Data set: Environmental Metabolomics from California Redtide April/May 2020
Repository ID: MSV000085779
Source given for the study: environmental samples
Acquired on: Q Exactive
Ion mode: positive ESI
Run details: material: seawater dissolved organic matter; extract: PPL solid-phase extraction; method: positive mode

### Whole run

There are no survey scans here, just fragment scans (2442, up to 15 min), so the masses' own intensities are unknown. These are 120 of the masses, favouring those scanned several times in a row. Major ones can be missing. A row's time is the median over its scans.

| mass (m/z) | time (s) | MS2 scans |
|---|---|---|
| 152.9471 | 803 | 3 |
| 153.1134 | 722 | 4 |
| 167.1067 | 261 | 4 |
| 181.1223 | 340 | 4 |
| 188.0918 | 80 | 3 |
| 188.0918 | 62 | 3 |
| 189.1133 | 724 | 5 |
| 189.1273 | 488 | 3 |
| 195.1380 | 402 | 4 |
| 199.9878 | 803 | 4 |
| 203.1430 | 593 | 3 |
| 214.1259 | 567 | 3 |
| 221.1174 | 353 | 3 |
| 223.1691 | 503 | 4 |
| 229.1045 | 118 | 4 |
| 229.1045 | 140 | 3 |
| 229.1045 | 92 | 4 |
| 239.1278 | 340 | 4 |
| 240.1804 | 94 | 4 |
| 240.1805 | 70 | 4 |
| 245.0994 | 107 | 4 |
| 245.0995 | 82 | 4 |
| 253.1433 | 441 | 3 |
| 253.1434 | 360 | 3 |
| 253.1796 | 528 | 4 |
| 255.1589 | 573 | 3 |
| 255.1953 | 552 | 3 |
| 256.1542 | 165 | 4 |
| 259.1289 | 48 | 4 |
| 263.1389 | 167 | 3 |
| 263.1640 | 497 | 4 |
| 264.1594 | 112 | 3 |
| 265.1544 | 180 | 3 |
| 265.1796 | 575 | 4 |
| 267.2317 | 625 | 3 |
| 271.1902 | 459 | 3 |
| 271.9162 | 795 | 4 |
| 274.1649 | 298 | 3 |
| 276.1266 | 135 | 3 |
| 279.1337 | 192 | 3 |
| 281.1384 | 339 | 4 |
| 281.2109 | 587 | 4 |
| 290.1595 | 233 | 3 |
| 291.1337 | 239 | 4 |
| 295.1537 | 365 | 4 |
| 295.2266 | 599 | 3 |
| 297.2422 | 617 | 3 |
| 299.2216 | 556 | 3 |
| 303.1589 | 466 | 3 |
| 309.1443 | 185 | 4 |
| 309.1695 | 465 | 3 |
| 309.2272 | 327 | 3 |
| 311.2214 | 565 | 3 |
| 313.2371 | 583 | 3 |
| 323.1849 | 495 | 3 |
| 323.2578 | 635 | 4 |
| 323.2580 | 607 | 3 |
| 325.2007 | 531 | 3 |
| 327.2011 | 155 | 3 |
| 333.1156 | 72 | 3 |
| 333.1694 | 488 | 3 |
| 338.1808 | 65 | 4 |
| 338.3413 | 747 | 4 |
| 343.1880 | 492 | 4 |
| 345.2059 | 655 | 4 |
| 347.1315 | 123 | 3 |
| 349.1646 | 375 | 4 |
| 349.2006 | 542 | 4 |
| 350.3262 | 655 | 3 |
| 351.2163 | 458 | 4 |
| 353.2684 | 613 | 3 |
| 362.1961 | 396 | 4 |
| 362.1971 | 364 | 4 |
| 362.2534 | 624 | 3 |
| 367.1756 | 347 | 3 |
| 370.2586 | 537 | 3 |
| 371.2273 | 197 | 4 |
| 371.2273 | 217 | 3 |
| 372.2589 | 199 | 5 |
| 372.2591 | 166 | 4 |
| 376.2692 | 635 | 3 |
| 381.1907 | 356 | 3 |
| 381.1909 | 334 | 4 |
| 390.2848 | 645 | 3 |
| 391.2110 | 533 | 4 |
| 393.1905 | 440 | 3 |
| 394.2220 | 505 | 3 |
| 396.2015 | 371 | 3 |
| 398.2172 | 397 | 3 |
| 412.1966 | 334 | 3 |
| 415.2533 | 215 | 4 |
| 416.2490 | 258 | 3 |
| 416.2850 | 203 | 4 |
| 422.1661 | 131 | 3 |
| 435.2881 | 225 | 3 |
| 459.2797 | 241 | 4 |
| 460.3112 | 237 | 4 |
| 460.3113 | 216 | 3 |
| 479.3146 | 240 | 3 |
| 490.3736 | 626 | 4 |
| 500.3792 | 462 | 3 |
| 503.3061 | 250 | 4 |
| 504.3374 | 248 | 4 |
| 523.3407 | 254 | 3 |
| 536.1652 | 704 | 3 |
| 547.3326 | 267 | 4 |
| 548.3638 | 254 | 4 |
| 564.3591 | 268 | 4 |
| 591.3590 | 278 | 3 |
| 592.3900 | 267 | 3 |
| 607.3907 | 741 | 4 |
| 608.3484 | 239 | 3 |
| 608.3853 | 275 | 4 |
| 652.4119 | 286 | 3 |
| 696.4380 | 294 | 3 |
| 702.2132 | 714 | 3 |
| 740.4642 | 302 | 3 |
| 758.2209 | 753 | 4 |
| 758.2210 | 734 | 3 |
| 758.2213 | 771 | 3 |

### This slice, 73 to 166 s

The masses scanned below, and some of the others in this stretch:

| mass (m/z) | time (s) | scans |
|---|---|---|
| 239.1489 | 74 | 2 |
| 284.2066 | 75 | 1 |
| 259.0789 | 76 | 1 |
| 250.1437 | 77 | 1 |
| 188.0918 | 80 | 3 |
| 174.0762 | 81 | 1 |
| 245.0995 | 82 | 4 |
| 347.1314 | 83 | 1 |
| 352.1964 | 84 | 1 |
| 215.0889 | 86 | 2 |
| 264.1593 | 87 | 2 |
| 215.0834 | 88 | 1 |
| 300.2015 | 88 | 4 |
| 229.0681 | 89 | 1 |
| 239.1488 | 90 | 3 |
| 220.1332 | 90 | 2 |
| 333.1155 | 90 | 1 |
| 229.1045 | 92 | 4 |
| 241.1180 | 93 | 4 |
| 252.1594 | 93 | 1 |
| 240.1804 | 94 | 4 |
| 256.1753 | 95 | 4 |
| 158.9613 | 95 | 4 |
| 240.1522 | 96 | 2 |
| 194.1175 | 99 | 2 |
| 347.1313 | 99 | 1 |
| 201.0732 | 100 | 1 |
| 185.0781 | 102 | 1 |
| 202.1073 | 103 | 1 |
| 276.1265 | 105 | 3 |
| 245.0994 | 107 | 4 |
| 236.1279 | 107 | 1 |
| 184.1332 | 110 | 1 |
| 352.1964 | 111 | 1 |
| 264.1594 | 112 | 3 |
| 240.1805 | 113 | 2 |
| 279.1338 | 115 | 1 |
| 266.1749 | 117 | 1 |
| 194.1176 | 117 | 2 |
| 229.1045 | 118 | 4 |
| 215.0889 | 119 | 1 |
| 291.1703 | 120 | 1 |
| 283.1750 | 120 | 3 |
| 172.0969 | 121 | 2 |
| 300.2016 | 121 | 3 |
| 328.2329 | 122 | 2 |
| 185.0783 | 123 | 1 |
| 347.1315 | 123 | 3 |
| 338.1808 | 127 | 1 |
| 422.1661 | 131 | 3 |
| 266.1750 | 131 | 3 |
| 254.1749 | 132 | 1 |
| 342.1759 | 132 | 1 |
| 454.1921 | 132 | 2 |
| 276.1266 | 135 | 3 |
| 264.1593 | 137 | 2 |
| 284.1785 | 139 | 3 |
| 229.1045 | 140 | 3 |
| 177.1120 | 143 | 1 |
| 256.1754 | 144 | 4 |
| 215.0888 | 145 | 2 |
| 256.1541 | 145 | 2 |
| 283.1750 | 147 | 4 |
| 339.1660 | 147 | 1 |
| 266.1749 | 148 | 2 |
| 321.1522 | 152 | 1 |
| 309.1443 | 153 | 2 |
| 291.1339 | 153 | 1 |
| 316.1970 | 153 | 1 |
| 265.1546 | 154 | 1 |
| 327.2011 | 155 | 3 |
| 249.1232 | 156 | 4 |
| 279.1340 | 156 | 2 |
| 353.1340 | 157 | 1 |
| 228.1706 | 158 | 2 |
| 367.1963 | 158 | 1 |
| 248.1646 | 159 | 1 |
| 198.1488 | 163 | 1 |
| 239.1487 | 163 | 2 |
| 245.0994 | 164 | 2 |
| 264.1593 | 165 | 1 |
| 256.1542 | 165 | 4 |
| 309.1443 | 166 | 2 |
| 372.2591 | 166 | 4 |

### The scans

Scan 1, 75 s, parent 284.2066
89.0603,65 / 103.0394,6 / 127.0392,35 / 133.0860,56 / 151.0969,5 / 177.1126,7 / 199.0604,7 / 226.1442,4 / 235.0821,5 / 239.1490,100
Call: Mass differences fit C2H7N to 239.1490. Likely formula C12H26O6 ([M+NH4]+, ion C12H30NO6+). Confidence 0.90.

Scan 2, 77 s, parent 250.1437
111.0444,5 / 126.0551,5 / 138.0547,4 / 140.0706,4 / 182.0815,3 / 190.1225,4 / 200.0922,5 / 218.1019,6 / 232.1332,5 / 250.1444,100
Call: Mass differences fit H2O to 232.1332, C2H4O2 to 190.1225, C5H8 to 182.0815. Peaks explained: 232.1332 C14H18NO2+, 190.1225 C12H16NO+, 140.0706 C7H10NO2+, 138.0547 C7H8NO2+, 126.0551 C6H8NO2+, 111.0444 C6H7O2+. Composition C14H20NO3+; not identified further. Confidence 1.00.

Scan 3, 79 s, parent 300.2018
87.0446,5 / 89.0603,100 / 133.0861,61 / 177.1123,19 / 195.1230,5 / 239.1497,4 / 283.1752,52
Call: [M+NH4]+ of C12H26O7: Hexaethylene glycol, OCCOCCOCCOCCOCCOCCO. Confidence 0.94. Class: Organooxygen compounds.
Structure candidates for C12H26O7 [M+NH4]+, most likely first: Hexaethylene glycol, OCCOCCOCCOCCOCCOCCO 0.94; none of these 0.06

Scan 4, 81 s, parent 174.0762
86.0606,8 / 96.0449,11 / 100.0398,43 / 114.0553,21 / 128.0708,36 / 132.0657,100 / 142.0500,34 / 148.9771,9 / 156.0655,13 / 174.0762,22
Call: Likely formula C7H11NO4 ([M+H]+, ion C7H12NO4+). Confidence 0.96.

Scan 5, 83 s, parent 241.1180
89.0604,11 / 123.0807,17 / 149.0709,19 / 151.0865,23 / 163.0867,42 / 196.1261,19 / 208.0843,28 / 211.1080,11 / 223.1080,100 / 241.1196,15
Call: Likely formula C11H16N2O4 ([M+H]+, ion C11H17N2O4+). Confidence 0.96.

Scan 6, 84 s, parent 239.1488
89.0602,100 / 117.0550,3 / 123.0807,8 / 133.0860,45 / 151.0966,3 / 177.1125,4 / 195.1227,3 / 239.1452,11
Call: Composition C10H23O6+; not identified further. Confidence 1.00. Class: Organooxygen compounds. Possibly formed in the source.

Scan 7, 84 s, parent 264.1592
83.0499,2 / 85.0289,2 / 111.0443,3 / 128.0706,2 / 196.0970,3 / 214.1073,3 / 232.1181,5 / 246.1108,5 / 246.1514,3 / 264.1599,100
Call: Mass differences fit C5H8 to 196.0970. Ion formula probably C15H22NO3+. This scan alone may not settle the call. Confidence 0.80.

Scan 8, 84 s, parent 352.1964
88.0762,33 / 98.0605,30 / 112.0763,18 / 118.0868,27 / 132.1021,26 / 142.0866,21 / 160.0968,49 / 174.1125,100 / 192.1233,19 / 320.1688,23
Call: Likely formula C15H29NO8 ([M+H]+, ion C15H30NO8+). Confidence 0.97. Class: Organooxygen compounds.

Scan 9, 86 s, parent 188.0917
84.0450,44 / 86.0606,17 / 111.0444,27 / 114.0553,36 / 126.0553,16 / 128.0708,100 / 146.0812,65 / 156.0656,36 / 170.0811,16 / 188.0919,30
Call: Composition C8H14NO4+; not identified further. Confidence 1.00. Class: Organooxygen compounds.

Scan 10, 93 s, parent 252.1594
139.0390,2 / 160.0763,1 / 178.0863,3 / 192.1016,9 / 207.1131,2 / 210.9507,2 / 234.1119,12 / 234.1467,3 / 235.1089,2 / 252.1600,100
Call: Likely formula C14H21NO3 ([M+H]+, ion C14H22NO3+).

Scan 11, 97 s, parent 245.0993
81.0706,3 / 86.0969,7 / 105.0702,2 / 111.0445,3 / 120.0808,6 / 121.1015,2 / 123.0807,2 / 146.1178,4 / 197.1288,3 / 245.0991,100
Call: Fragments with one fitting formula: 120.0808 C8H10N+, 105.0702 C8H9+, 81.0706 C6H9+.

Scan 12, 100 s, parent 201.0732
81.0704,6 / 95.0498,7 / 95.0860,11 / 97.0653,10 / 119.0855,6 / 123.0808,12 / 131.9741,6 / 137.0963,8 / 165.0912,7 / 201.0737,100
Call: Fragment formulas: 97.0653 C6H9O+, 95.0498 C6H7O+, 81.0704 C6H9+. Ion formula probably C7H14NaO5+.

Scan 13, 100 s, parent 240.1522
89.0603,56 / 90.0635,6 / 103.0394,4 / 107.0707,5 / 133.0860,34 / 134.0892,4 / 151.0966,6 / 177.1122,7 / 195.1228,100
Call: Likely pentaethylene glycol, OCCOCCOCCOCCOCCO (C10H22O6, [M+H]+). Confidence 0.83. Class: Organooxygen compounds. The selected precursor is its M+1 isotope peak.

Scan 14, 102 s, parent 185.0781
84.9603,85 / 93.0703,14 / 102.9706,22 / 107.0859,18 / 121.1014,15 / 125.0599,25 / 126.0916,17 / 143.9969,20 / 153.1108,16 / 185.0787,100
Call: Ion formula probably C7H14NaO4+. This spectrum alone may not be enough to confirm it. Some main peaks are unassigned, so the spectrum may be mixed.

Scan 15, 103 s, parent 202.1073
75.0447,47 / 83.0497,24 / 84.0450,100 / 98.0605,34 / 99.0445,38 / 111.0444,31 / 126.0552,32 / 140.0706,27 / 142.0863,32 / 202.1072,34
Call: Fragments: 99.0445 C5H7O2+, 98.0605 C5H8NO+, 84.0450 C4H6NO+, 75.0447 C3H7O2+. Composition C9H16NO4+; not identified further. Confidence 1.00.

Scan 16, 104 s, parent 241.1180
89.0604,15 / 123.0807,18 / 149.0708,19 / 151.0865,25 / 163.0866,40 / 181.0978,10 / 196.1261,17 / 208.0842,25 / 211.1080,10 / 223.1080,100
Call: Assigned product ions: 223.1080 C11H15N2O3+, 163.0866 C9H11N2O+. Likely formula C11H16N2O4 ([M+H]+, ion C11H17N2O4+). Confidence 0.96.

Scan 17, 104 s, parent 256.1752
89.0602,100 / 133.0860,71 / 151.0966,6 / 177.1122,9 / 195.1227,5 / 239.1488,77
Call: [M+NH4]+ of C10H22O6: pentaethylene glycol, OCCOCCOCCOCCOCCO. Confidence 0.91. Class: Organooxygen compounds.
Structure candidates for C10H22O6 [M+NH4]+, most likely first: pentaethylene glycol, OCCOCCOCCOCCOCCO 0.91; none of these 0.09

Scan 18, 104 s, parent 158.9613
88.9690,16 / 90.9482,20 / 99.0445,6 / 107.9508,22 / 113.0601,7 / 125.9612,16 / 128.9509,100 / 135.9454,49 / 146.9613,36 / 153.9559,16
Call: Reads as salt cluster ion. Confidence 0.80.

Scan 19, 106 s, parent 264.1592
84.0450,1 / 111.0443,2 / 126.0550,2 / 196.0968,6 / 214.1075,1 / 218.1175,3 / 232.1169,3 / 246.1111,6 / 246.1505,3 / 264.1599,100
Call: Mass differences fit H2O to 246.1505, C2H6O to 218.1175, C5H8 to 196.0968. Assigned product ions: 246.1505 C15H20NO2+, 218.1175 C13H16NO2+, 196.0968 C10H14NO3+. Ion formula probably C15H22NO3+. Confidence 0.89.

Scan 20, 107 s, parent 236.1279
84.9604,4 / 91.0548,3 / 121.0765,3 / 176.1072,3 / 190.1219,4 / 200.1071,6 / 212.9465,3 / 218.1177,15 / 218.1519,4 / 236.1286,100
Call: Composition C13H18NO3+; not identified further. Confidence 0.98.

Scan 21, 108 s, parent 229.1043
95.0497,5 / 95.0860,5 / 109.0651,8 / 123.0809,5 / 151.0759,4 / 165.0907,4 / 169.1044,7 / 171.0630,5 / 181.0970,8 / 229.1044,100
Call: Unknown.

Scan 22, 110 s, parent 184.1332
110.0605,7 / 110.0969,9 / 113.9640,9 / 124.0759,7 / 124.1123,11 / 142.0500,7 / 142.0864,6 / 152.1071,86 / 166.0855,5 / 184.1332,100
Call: Mass differences fit CH4O to 152.1071, C2H4O2 to 124.1123. Likely formula C10H17NO2 ([M+H]+, ion C10H18NO2+). Confidence 0.86.

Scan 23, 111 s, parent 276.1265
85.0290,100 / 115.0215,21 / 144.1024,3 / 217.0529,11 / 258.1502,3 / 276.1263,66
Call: Mass differences fit C3H9N to 217.0529. Ion formula probably C12H22NO4S+. Confidence 0.88.

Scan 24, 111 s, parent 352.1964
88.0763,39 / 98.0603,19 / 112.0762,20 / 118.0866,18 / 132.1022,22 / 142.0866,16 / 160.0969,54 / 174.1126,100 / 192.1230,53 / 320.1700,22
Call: Likely formula C15H29NO8 ([M+H]+, ion C15H30NO8+). Confidence 0.97. Class: Organooxygen compounds.

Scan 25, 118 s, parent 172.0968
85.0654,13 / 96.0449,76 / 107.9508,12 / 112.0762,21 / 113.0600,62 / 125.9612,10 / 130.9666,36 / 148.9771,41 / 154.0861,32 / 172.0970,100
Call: Mass differences fit H2O to 154.0861, C2H4O2 to 112.0762. Ion formula probably C8H14NO3+. Confidence 0.62.

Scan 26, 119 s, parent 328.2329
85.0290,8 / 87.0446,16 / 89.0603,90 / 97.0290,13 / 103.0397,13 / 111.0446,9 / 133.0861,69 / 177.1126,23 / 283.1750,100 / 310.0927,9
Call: Likely formula C14H30O7 ([M+NH4]+, ion C14H34NO7+). Confidence 0.87. Class: Organooxygen compounds.
Structure candidates for C14H30O7 [M+NH4]+, most likely first: CCOCCOCCOCCOCCOCCOCCO 0.12; CCC(O)COCCOCCOCCOCCOCCO 0.03; none of these 0.85

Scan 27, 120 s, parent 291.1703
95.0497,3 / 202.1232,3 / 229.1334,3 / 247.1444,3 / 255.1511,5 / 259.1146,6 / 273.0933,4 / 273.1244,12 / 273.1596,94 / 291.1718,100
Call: Composition C16H23N2O3+; not identified further.

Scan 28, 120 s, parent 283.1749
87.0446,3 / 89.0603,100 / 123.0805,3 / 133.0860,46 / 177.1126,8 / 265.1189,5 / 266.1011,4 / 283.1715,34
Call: Fragments: 177.1126 C8H17O4+, 89.0603 C4H9O2+, 87.0446 C4H7O2+. Tentative: Hexaethylene glycol (C12H26O7, [M+H]+), C(COCCOCCOCCOCCO)OCCO, or a close isomer. Belongs to Organic oxygen compounds > Organooxygen compounds.

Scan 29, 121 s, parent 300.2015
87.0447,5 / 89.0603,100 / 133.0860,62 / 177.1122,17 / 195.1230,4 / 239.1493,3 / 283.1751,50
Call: [M+NH4]+ of C12H26O7: Hexaethylene glycol, OCCOCCOCCOCCOCCOCCO. Confidence 0.95. Class: Organooxygen compounds.
Structure candidates for C12H26O7 [M+NH4]+, most likely first: Hexaethylene glycol, OCCOCCOCCOCCOCCOCCO 0.95; none of these 0.05

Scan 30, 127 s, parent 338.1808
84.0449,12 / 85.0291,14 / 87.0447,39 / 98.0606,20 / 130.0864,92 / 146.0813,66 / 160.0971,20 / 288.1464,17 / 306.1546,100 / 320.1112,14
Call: Likely formula C14H27NO8 ([M+H]+, ion C14H28NO8+). Confidence 0.99. Class: Organooxygen compounds.

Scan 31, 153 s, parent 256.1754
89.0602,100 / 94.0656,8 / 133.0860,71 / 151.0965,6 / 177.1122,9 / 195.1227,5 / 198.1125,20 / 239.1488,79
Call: Assigned ions: 195.1227 C8H19O5+, 177.1122 C8H17O4+, 151.0965 C6H15O4+, 89.0602 C4H9O2+. [M+NH4]+ of C10H22O6: pentaethylene glycol, OCCOCCOCCOCCOCCO. Confidence 0.91. Class: Organooxygen compounds.
Structure candidates for C10H22O6 [M+NH4]+, most likely first: pentaethylene glycol, OCCOCCOCCOCCOCCO 0.91; none of these 0.09

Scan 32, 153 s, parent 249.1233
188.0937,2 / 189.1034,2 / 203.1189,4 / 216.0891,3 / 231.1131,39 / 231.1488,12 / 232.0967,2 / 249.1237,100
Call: Peaks explained: 231.1131 C13H15N2O2+, 203.1189 C12H15N2O+, 189.1034 C11H13N2O+. Composition C13H17N2O3+; not identified further. Confidence 1.00.
Structure candidates for C13H16N2O3 [M+H]+, most likely first: CC1=C(N2CC2)C(=O)C(CCO)=C(N2CC2)C1=O 0.07; Cc1c(CO)c2c(n1C)C(=O)C=C(N(C)C)C2=O 0.07; none of these 0.86

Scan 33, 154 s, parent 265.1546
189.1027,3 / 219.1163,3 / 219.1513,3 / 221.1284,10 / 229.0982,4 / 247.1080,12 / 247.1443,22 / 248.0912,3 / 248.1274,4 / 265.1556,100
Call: Composition C14H21N2O3+; not identified further. Confidence 0.99.

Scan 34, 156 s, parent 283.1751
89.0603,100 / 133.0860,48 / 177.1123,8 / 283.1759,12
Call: Fragment formulas: 177.1123 C8H17O4+, 89.0603 C4H9O2+. C12H26O7, seen as [M+H]+. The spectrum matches Hexaethylene glycol, OCCOCCOCCOCCOCCOCCO (MSI level 2). No standard was run, so an isomer is possible. Compound class: Organooxygen compounds.

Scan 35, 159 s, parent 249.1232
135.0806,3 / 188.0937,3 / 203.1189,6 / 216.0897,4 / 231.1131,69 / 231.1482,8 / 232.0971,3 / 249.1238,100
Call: Fragment formulas: 231.1131 C13H15N2O2+, 203.1189 C12H15N2O+. Composition C13H17N2O3+; not identified further. Confidence 1.00.

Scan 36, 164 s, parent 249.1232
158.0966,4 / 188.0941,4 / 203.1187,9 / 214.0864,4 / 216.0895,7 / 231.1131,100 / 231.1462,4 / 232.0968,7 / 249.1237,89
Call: Likely formula C13H16N2O3 ([M+H]+, ion C13H17N2O3+). Confidence 0.72.
Structure candidates for C13H16N2O3 [M+H]+, most likely first: CC1=C(N2CC2)C(=O)C(CCO)=C(N2CC2)C1=O 0.07; Cc1c(CO)c2c(n1C)C(=O)C=C(N(C)C)C2=O 0.07; none of these 0.86

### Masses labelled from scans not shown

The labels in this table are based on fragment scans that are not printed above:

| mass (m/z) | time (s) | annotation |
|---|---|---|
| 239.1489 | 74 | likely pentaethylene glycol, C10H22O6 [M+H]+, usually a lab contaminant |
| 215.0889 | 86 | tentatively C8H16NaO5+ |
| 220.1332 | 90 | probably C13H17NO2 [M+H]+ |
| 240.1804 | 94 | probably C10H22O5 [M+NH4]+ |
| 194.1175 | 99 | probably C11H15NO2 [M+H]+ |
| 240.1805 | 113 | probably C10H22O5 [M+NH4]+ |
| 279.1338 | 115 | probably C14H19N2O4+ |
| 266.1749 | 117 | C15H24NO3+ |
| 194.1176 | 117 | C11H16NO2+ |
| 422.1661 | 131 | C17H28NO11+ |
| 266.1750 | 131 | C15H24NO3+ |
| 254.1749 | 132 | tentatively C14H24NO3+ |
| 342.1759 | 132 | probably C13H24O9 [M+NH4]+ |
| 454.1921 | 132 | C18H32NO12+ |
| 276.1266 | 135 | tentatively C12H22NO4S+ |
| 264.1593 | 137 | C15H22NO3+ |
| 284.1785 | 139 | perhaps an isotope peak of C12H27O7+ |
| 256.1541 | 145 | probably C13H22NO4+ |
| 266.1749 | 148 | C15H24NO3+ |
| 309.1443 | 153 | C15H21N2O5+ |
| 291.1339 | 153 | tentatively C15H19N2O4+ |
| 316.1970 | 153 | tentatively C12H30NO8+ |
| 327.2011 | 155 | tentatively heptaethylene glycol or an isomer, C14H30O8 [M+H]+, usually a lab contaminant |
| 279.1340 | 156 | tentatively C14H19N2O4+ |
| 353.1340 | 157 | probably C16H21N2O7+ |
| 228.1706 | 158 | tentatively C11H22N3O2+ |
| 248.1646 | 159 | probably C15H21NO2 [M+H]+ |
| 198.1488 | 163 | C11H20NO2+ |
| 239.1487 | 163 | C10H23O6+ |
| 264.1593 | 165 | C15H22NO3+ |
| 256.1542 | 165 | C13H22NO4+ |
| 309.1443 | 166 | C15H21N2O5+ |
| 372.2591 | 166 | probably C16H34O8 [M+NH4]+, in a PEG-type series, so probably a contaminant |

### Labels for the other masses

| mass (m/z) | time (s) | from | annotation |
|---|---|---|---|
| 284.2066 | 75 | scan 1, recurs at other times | probably C12H26O6 [M+NH4]+ (perhaps background, or a peak's tail) |
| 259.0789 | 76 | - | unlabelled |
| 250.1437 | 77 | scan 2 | C14H20NO3+ |
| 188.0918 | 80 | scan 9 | C8H14NO4+ |
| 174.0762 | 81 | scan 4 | probably C7H11NO4 [M+H]+ |
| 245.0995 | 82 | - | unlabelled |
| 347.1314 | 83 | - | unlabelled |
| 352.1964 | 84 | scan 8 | probably C15H29NO8 [M+H]+ |
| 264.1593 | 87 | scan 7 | tentatively C15H22NO3+ |
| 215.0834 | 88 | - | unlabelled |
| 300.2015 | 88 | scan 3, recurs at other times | Hexaethylene glycol, C12H26O7 [M+NH4]+, usually a lab contaminant (perhaps background, or a peak's tail) |
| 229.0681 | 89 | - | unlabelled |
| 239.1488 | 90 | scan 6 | C10H23O6+ |
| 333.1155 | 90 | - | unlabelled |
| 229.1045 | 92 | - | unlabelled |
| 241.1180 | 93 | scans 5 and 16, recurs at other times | probably C11H16N2O4 [M+H]+ (perhaps background, or a peak's tail) |
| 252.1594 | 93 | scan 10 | probably C14H21NO3 [M+H]+ |
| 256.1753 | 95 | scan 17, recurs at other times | pentaethylene glycol, C10H22O6 [M+NH4]+, usually a lab contaminant (perhaps background, or a peak's tail) |
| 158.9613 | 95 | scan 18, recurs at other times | probably a salt cluster ion (perhaps background, or a peak's tail) |
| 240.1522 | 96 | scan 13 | perhaps an isotope peak of C10H23O6+ |
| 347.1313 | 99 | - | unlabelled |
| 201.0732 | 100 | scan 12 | tentatively C7H14NaO5+ |
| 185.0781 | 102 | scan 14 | tentatively C7H14NaO4+ (the spectrum may be mixed) |
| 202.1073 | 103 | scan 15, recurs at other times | C9H16NO4+ (perhaps background, or a peak's tail) |
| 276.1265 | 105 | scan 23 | tentatively C12H22NO4S+ |
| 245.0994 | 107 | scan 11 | unlabelled |
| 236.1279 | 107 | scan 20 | C13H18NO3+ |
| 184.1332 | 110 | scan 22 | probably C10H17NO2 [M+H]+ |
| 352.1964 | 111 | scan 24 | probably C15H29NO8 [M+H]+ |
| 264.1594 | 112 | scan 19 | tentatively C15H22NO3+ |
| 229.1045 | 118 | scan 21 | unlabelled |
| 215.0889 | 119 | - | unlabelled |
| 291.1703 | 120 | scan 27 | probably C16H23N2O3+ |
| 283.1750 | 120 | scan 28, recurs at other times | tentatively Hexaethylene glycol or an isomer, C12H26O7 [M+H]+, usually a lab contaminant (perhaps background, or a peak's tail) |
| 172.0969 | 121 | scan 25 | tentatively C8H14NO3+ |
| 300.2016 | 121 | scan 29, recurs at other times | Hexaethylene glycol, C12H26O7 [M+NH4]+, usually a lab contaminant (perhaps background, or a peak's tail) |
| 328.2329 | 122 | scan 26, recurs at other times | probably C14H30O7 [M+NH4]+ (perhaps background, or a peak's tail) |
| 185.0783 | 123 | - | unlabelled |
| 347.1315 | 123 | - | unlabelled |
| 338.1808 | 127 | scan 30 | probably C14H27NO8 [M+H]+ |
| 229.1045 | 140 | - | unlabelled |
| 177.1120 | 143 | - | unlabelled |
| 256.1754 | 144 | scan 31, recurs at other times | pentaethylene glycol, C10H22O6 [M+NH4]+, usually a lab contaminant (perhaps background, or a peak's tail) |
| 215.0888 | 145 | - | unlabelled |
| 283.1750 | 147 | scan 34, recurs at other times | putatively Hexaethylene glycol, C12H26O7 [M+H]+, usually a lab contaminant (perhaps background, or a peak's tail) |
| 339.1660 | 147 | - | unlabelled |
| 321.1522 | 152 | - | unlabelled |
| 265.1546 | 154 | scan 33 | C14H21N2O3+ |
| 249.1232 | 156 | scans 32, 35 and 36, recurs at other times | probably C13H16N2O3 [M+H]+ (perhaps background, or a peak's tail) |
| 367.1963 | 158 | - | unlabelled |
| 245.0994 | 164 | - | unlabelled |